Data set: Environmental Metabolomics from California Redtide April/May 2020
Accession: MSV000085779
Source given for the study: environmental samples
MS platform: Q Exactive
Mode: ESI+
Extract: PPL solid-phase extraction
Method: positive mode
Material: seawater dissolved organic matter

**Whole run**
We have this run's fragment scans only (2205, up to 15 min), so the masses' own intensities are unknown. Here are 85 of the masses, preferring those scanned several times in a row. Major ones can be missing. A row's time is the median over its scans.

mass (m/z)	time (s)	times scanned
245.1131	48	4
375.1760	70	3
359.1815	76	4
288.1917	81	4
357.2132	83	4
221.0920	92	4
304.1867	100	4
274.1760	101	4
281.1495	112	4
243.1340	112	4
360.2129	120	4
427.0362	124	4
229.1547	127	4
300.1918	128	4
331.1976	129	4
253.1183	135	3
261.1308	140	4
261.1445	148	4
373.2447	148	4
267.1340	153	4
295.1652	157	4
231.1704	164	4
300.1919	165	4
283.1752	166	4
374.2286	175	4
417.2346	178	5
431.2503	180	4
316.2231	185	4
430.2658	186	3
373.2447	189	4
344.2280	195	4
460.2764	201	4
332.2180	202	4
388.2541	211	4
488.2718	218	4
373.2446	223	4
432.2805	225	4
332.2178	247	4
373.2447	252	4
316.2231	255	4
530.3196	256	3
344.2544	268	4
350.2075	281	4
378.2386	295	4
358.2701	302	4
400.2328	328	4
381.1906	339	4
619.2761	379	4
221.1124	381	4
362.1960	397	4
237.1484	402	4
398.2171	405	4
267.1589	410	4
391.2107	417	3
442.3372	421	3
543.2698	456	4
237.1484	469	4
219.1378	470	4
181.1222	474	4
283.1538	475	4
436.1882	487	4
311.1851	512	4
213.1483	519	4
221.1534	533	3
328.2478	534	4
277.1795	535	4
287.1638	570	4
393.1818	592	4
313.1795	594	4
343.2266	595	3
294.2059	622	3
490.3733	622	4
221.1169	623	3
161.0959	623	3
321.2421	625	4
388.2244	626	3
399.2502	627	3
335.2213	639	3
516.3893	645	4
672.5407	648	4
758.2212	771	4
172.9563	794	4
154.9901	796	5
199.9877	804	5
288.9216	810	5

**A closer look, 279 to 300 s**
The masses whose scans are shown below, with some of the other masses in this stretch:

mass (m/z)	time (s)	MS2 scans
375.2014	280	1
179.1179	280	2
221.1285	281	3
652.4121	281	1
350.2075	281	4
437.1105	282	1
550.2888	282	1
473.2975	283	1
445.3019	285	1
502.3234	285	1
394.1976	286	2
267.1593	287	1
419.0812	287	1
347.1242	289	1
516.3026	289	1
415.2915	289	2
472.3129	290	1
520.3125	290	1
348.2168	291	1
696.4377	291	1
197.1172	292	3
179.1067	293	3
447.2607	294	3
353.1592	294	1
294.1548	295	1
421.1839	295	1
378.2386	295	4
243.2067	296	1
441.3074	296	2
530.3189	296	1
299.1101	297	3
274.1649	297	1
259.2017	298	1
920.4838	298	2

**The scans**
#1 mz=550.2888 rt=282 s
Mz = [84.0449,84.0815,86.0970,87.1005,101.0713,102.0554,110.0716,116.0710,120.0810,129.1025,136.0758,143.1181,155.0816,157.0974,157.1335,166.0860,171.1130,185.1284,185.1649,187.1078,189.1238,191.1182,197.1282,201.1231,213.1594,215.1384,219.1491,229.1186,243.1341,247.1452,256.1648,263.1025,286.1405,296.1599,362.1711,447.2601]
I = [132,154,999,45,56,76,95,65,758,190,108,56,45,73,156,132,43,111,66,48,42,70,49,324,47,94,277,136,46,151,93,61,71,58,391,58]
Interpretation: Ion C26H40N5O8+, likely [M+H]+ of C26H39N5O8; structure open.
Peak formulas, by exact mass: 447.2601: C23H35N4O5+; 362.1711: C18H24N3O5+; 296.1599: C14H22N3O4+; 286.1405: C12H20N3O5+; 263.1025: C13H15N2O4+; 247.1452: C14H19N2O2+; 243.1341: C11H19N2O4+; 229.1186: C10H17N2O4+; 219.1491: C13H19N2O+; 213.1594: C11H21N2O2+; 201.1231: C9H17N2O3+; 197.1282: C10H17N2O2+; 191.1182: C11H15N2O+; 189.1238: C8H17N2O3+; 187.1078: C8H15N2O3+; 185.1649: C10H21N2O+; 185.1284: C9H17N2O2+; 171.1130: C8H15N2O2+; 166.0860: C9H12NO2+; 157.1335: C8H17N2O+; 157.0974: C7H13N2O2+; 155.0816: C7H11N2O2+; 143.1181: C7H15N2O+; 136.0758: C8H10NO+; 129.1025: C6H13N2O+; 120.0810: C8H10N+; 116.0710: C5H10NO2+; 110.0716: C5H8N3+; 102.0554: C4H8NO2+; 101.0713: C4H9N2O+; 86.0970: C5H12N+; 84.0815: C5H10N+; 84.0449: C4H6NO+

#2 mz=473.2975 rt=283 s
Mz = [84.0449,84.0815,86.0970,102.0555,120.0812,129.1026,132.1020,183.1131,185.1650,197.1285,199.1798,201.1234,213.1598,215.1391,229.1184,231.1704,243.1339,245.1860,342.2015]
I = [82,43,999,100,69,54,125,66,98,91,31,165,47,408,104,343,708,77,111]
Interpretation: Ion C22H41N4O7+, likely [M+H]+ of C22H40N4O7; structure open.
Peak formulas, by exact mass: 245.1860: C12H25N2O3+; 243.1339: C11H19N2O4+; 231.1704: C11H23N2O3+; 229.1184: C10H17N2O4+; 215.1391: C10H19N2O3+; 213.1598: C11H21N2O2+; 201.1234: C9H17N2O3+; 197.1285: C10H17N2O2+; 185.1650: C10H21N2O+; 183.1131: C9H15N2O2+; 132.1020: C6H14NO2+; 129.1026: C6H13N2O+; 120.0812: C8H10N+; 102.0555: C4H8NO2+; 86.0970: C5H12N+; 84.0815: C5H10N+; 84.0449: C4H6NO+

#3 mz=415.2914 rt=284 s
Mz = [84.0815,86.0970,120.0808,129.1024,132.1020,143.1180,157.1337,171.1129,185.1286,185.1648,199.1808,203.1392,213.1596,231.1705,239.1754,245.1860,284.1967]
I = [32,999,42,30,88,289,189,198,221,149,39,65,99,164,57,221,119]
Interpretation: Ion C20H39N4O5+, likely [M+H]+ of C20H38N4O5; structure open.
Peak formulas, by exact mass: 284.1967: C14H26N3O3+; 245.1860: C12H25N2O3+; 239.1754: C13H23N2O2+; 231.1705: C11H23N2O3+; 213.1596: C11H21N2O2+; 203.1392: C9H19N2O3+; 185.1648: C10H21N2O+; 185.1286: C9H17N2O2+; 171.1129: C8H15N2O2+; 157.1337: C8H17N2O+; 143.1180: C7H15N2O+; 132.1020: C6H14NO2+; 120.0808: C8H10N+; 86.0970: C5H12N+

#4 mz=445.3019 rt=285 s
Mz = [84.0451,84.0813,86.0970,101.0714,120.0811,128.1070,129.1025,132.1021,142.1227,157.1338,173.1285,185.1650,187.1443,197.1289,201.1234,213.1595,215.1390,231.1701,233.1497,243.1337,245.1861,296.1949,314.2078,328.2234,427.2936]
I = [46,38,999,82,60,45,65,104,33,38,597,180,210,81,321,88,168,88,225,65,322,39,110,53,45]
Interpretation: Ion C21H41N4O6+, likely [M+H]+ of C21H40N4O6; structure open.
Peak formulas, by exact mass: 427.2936: C21H39N4O5+; 328.2234: C16H30N3O4+; 314.2078: C15H28N3O4+; 245.1861: C12H25N2O3+; 243.1337: C11H19N2O4+; 233.1497: C10H21N2O4+; 231.1701: C11H23N2O3+; 215.1390: C10H19N2O3+; 213.1595: C11H21N2O2+; 201.1234: C9H17N2O3+; 197.1289: C10H17N2O2+; 187.1443: C9H19N2O2+; 185.1650: C10H21N2O+; 173.1285: C8H17N2O2+; 132.1021: C6H14NO2+; 129.1025: C6H13N2O+; 128.1070: C7H14NO+; 120.0811: C8H10N+; 101.0714: C4H9N2O+; 86.0970: C5H12N+; 84.0451: C4H6NO+

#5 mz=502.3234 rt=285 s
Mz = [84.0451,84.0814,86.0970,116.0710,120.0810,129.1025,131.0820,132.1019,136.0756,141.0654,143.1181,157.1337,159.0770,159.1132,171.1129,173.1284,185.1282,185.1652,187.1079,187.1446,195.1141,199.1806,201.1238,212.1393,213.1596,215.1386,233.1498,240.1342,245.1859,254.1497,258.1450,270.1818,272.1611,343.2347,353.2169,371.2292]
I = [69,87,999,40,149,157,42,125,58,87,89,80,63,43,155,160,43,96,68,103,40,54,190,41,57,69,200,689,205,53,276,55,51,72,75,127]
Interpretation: Ion C23H44N5O7+, likely [M+H]+ of C23H43N5O7; structure open.
Peak formulas, by exact mass: 371.2292: C17H31N4O5+; 343.2347: C16H31N4O4+; 272.1611: C12H22N3O4+; 270.1818: C13H24N3O3+; 258.1450: C11H20N3O4+; 254.1497: C12H20N3O3+; 245.1859: C12H25N2O3+; 240.1342: C11H18N3O3+; 233.1498: C10H21N2O4+; 215.1386: C10H19N2O3+; 213.1596: C11H21N2O2+; 212.1393: C10H18N3O2+; 201.1238: C9H17N2O3+; 199.1806: C11H23N2O+; 187.1446: C9H19N2O2+; 187.1079: C8H15N2O3+; 185.1652: C10H21N2O+; 185.1282: C9H17N2O2+; 173.1284: C8H17N2O2+; 171.1129: C8H15N2O2+; 159.1132: C7H15N2O2+; 159.0770: C6H11N2O3+; 157.1337: C8H17N2O+; 143.1181: C7H15N2O+; 141.0654: C6H9N2O2+; 136.0756: C8H10NO+; 132.1019: C6H14NO2+; 131.0820: C5H11N2O2+; 129.1025: C6H13N2O+; 120.0810: C8H10N+; 116.0710: C5H10NO2+; 86.0970: C5H12N+; 84.0814: C5H10N+; 84.0451: C4H6NO+

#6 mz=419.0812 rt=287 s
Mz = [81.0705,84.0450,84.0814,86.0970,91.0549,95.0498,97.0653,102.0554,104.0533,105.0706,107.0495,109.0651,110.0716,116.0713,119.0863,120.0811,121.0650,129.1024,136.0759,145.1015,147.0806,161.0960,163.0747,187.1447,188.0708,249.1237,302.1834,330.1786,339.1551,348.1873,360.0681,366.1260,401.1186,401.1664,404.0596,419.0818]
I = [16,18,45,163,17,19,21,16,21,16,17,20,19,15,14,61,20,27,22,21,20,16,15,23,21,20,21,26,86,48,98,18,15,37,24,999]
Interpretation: By mass alone: 145.1015 C11H13+, 136.0759 C8H10NO+, 129.1024 C6H13N2O+, 121.0650 C8H9O+, 120.0811 C8H10N+, 119.0863 C9H11+, 116.0713 C5H10NO2+, 110.0716 C5H8N3+, 109.0651 C7H9O+, 107.0495 C7H7O+, 105.0706 C8H9+, 102.0554 C4H8NO2+, 97.0653 C6H9O+, 95.0498 C6H7O+, 91.0549 C7H7+, 86.0970 C5H12N+, 84.0814 C5H10N+, 84.0450 C4H6NO+, 81.0705 C6H9+. Possible markers: 120.0811 (phenylalanine immonium), 86.0970 (leucine or isoleucine immonium), 84.0814 (lysine or pipecolate immonium). No confident formula. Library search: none.

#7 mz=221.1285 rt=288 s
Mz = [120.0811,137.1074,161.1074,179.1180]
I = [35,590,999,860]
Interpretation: Composition C12H17N2O2+; not identified further.
Peak formulas, by exact mass: 179.1180: C10H15N2O+; 161.1074: C10H13N2+; 137.1074: C8H13N2+

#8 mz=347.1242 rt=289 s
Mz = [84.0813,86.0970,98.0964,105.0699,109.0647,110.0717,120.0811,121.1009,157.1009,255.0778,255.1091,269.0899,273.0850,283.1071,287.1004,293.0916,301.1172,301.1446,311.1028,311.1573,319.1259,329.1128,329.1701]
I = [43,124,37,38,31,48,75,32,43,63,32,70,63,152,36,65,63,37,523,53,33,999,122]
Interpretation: Losses from the precursor: 2 H2O to 311.1028. Formula candidates: C17H19N2O6+ 0.80. If right, neutral C17H18N2O6, [M+H]+. Assuming C17H19N2O6+: fragment formulas: 329.1128 C17H17N2O5+, 311.1028 C17H15N2O4+, 293.0916 C17H13N2O3+, 283.1071 C16H15N2O3+, 255.0778 C14H11N2O3+, 157.1009 C12H13+, 120.0811 C8H10N+, 86.0970 C5H12N+, 84.0813 C5H10N+. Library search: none.

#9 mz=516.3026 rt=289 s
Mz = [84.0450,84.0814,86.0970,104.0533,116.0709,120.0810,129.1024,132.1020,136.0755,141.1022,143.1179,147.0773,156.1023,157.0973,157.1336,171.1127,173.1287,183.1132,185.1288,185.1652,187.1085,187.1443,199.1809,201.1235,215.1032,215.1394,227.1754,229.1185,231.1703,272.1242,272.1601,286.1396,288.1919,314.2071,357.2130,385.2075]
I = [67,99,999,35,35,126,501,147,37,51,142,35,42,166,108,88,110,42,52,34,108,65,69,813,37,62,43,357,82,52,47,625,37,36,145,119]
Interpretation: Ion C23H42N5O8+, likely [M+H]+ of C23H41N5O8; structure open.
Peak formulas, by exact mass: 385.2075: C17H29N4O6+; 357.2130: C16H29N4O5+; 286.1396: C12H20N3O5+; 272.1601: C12H22N3O4+; 272.1242: C11H18N3O5+; 231.1703: C11H23N2O3+; 229.1185: C10H17N2O4+; 227.1754: C12H23N2O2+; 215.1394: C10H19N2O3+; 201.1235: C9H17N2O3+; 199.1809: C11H23N2O+; 187.1443: C9H19N2O2+; 187.1085: C8H15N2O3+; 185.1288: C9H17N2O2+; 183.1132: C9H15N2O2+; 173.1287: C8H17N2O2+; 171.1127: C8H15N2O2+; 157.1336: C8H17N2O+; 157.0973: C7H13N2O2+; 156.1023: C8H14NO2+; 143.1179: C7H15N2O+; 141.1022: C7H13N2O+; 132.1020: C6H14NO2+; 129.1024: C6H13N2O+; 120.0810: C8H10N+; 86.0970: C5H12N+; 84.0814: C5H10N+; 84.0450: C4H6NO+

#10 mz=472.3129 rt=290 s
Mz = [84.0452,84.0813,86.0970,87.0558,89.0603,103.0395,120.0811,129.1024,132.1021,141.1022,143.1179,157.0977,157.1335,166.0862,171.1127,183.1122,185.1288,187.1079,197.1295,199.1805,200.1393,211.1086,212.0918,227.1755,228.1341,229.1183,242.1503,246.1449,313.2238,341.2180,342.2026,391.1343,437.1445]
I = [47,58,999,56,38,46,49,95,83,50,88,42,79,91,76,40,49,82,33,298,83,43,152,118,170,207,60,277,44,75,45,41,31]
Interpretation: Ion C22H42N5O6+, likely [M+H]+ of C22H41N5O6; structure open.
Peak formulas, by exact mass: 342.2026: C16H28N3O5+; 341.2180: C16H29N4O4+; 313.2238: C15H29N4O3+; 246.1449: C10H20N3O4+; 242.1503: C11H20N3O3+; 229.1183: C10H17N2O4+; 228.1341: C10H18N3O3+; 227.1755: C12H23N2O2+; 212.0918: C10H14NO4+; 211.1086: C10H15N2O3+; 200.1393: C9H18N3O2+; 199.1805: C11H23N2O+; 187.1079: C8H15N2O3+; 185.1288: C9H17N2O2+; 183.1122: C9H15N2O2+; 171.1127: C8H15N2O2+; 166.0862: C9H12NO2+; 157.1335: C8H17N2O+; 157.0977: C7H13N2O2+; 143.1179: C7H15N2O+; 141.1022: C7H13N2O+; 132.1021: C6H14NO2+; 129.1024: C6H13N2O+; 120.0811: C8H10N+; 103.0395: C4H7O3+; 87.0558: C3H7N2O+; 86.0970: C5H12N+; 84.0813: C5H10N+; 84.0452: C4H6NO+

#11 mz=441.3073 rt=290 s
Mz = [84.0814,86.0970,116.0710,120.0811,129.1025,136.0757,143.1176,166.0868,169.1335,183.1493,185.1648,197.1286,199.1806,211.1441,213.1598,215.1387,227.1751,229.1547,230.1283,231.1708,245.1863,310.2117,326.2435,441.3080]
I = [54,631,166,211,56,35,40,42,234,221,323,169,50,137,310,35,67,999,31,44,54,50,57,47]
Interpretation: Ion C22H41N4O5+, likely [M+H]+ of C22H40N4O5; structure open.
Peak formulas, by exact mass: 441.3080: C22H41N4O5+ (precursor); 326.2435: C17H32N3O3+; 245.1863: C12H25N2O3+; 231.1708: C11H23N2O3+; 229.1547: C11H21N2O3+; 227.1751: C12H23N2O2+; 213.1598: C11H21N2O2+; 211.1441: C11H19N2O2+; 199.1806: C11H23N2O+; 197.1286: C10H17N2O2+; 185.1648: C10H21N2O+; 183.1493: C10H19N2O+; 169.1335: C9H17N2O+; 166.0868: C9H12NO2+; 143.1176: C7H15N2O+; 129.1025: C6H13N2O+; 120.0811: C8H10N+; 116.0710: C5H10NO2+; 86.0970: C5H12N+; 84.0814: C5H10N+

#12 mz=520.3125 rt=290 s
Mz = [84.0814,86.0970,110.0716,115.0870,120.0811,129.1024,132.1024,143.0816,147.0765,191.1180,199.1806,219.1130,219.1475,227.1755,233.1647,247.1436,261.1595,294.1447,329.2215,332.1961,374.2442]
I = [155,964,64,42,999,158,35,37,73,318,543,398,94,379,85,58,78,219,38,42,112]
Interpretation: Ion C26H42N5O6+, likely [M+H]+ of C26H41N5O6; structure open.
Peak formulas, by exact mass: 374.2442: C21H32N3O3+; 332.1961: C18H26N3O3+; 294.1447: C14H20N3O4+; 261.1595: C15H21N2O2+; 247.1436: C14H19N2O2+; 233.1647: C14H21N2O+; 227.1755: C12H23N2O2+; 219.1130: C12H15N2O2+; 199.1806: C11H23N2O+; 191.1180: C11H15N2O+; 147.0765: C5H11N2O3+; 129.1024: C6H13N2O+; 120.0811: C8H10N+; 115.0870: C5H11N2O+; 110.0716: C5H8N3+; 86.0970: C5H12N+; 84.0814: C5H10N+

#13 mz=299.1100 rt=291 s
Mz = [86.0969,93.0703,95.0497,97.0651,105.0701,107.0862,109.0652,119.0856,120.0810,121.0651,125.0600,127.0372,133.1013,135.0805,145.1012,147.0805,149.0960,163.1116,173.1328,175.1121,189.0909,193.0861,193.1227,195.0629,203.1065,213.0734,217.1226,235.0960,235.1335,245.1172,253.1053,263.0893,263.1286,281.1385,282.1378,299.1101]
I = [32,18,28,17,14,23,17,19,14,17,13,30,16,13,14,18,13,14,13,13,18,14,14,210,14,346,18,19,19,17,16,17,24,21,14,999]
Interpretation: Ion C12H20NaO7+, likely [M+Na]+ of C12H20O7; structure open.
Chance of each structure for C12H20O7 [M+Na]+: 3R-[3R-(3R-Hydroxybutyryloxy)-butyryloxy)buteric acid, CC(O)CC(=O)OC(C)CC(=O)OC(C)CC(=O)O (0.49); other (0.51)
Peak formulas, by exact mass: 299.1101: C12H20NaO7+ (precursor); 253.1053: C11H18NaO5+; 213.0734: C8H14NaO5+; 195.0629: C8H12NaO4+; 163.1116: C11H15O+; 147.0805: C10H11O+; 133.1013: C10H13+; 127.0372: C4H8NaO3+; 121.0651: C8H9O+; 119.0856: C9H11+; 109.0652: C7H9O+; 107.0862: C8H11+; 105.0701: C8H9+; 97.0651: C6H9O+; 95.0497: C6H7O+; 93.0703: C7H9+

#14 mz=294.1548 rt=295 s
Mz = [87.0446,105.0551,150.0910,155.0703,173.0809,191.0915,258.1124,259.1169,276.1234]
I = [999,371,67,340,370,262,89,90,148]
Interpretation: Elutes with scan 13, and together they fit one molecule, C12H20O7, as [M+Na]+ there and [M+NH4]+ here. Tentatively 3R-[3R-(3R-Hydroxybutyryloxy)-butyryloxy)buteric acid, CC(O)CC(=O)OC(C)CC(=O)OC(C)CC(=O)O (C12H20O7, [M+NH4]+). Likely class: Carboxylic acids and derivatives.
Chance of each structure for C12H20O7 [M+NH4]+: 3R-[3R-(3R-Hydroxybutyryloxy)-butyryloxy)buteric acid, CC(O)CC(=O)OC(C)CC(=O)OC(C)CC(=O)O (0.69); other (0.31)
Peak formulas, by exact mass: 191.0915: C8H15O5+; 173.0809: C8H13O4+; 155.0703: C8H11O3+; 150.0910: C9H12NO+; 105.0551: C4H9O3+; 87.0446: C4H7O2+

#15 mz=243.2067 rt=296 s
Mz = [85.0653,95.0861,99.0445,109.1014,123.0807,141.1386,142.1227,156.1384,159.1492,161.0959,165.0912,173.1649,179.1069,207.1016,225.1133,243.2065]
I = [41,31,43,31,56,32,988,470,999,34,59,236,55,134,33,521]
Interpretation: Ion C13H27N2O2+, likely [M+H]+ of C13H26N2O2; structure open.
Chance of each structure for C13H26N2O2 [M+H]+: N-[4-(butanoylamino)butyl]-3-methylbutanamide, CCCC(=O)NCCCCNC(=O)CC(C)C (0.28); CCCCC(=O)NCCCCNC(=O)CCC (in silico) (0.03); other (0.69)
Peak formulas, by exact mass: 243.2065: C13H27N2O2+ (precursor); 173.1649: C9H21N2O+; 159.1492: C8H19N2O+; 156.1384: C9H18NO+; 142.1227: C8H16NO+; 123.0807: C8H11O+; 99.0445: C5H7O2+; 85.0653: C5H9O+

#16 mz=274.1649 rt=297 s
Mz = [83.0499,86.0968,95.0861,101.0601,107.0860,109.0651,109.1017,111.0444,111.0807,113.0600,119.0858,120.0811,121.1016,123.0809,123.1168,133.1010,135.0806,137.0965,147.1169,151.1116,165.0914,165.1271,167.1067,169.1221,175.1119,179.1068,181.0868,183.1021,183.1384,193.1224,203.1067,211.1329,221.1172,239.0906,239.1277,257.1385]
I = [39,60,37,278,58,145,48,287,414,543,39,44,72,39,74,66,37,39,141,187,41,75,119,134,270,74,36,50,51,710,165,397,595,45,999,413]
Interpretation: Composition C13H24NO5+; not identified further.
Peak formulas, by exact mass: 257.1385: C13H21O5+; 239.1277: C13H19O4+; 221.1172: C13H17O3+; 211.1329: C12H19O3+; 203.1067: C13H15O2+; 193.1224: C12H17O2+; 183.1384: C11H19O2+; 183.1021: C10H15O3+; 179.1068: C11H15O2+; 175.1119: C12H15O+; 169.1221: C10H17O2+; 167.1067: C10H15O2+; 165.1271: C11H17O+; 165.0914: C10H13O2+; 151.1116: C10H15O+; 147.1169: C11H15+; 133.1010: C10H13+; 123.1168: C9H15+; 121.1016: C9H13+; 113.0600: C6H9O2+; 111.0807: C7H11O+; 111.0444: C6H7O2+; 109.1017: C8H13+; 109.0651: C7H9O+; 107.0860: C8H11+; 101.0601: C5H9O2+

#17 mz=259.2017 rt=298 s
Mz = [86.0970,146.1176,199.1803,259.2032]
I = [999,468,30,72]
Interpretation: Ion C13H27N2O3+, likely [M+H]+ of C13H26N2O3; structure open. Likely class: Carboxylic acids and derivatives.
Chance of each structure for C13H26N2O3 [M+H]+: Leu-leu-ome, COC(=O)C(CC(C)C)NC(=O)C(N)CC(C)C (0.23); other (0.77)
Peak formulas, by exact mass: 259.2032: C13H27N2O3+ (precursor); 146.1176: C7H16NO2+; 86.0970: C5H12N+

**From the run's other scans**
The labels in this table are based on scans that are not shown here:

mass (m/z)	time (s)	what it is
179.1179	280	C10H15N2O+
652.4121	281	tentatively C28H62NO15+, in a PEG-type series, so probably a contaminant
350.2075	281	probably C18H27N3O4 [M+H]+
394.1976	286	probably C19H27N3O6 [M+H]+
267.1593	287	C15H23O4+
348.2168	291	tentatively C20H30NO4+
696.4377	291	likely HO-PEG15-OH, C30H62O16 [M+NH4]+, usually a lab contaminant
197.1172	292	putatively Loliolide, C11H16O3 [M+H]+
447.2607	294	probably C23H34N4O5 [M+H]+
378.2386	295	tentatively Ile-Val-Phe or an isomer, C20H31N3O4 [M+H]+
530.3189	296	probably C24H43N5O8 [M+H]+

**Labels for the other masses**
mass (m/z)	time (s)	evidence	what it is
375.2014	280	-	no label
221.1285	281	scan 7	C12H17N2O2+
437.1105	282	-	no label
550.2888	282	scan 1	probably C26H39N5O8 [M+H]+
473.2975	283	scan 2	probably C22H40N4O7 [M+H]+
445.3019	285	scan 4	probably C21H40N4O6 [M+H]+
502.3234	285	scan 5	probably C23H43N5O7 [M+H]+
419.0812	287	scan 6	no label
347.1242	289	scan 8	no label
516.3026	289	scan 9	probably C23H41N5O8 [M+H]+
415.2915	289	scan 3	probably C20H38N4O5 [M+H]+
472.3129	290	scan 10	probably C22H41N5O6 [M+H]+
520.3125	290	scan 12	probably C26H41N5O6 [M+H]+
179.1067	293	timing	probably [M+H-H2O]+ of the molecule that gives 197.1172 (putatively Loliolide)
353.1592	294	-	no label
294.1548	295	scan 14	tentatively 3R-[3R-(3R-Hydroxybutyryloxy)-butyryloxy)buteric acid, C12H20O7 [M+NH4]+
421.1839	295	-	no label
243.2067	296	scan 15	probably C13H26N2O2 [M+H]+
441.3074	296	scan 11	probably C22H40N4O5 [M+H]+
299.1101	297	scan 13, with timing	probably [M+Na]+ of the molecule that gives 294.1548 (C12H20O7)
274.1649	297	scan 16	C13H24NO5+
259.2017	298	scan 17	probably C13H26N2O3 [M+H]+
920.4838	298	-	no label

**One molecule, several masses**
- At 292 s, 2 masses probably come from one molecule, putatively Loliolide (C11H16O3): 197.1172 [M+H]+ and 179.1067 [M+H-H2O]+.
- At 295 s, 2 masses probably come from one molecule, tentatively 3R-[3R-(3R-Hydroxybutyryloxy)-butyryloxy)buteric acid (C12H20O7): 294.1548 [M+NH4]+ and 299.1101 [M+Na]+.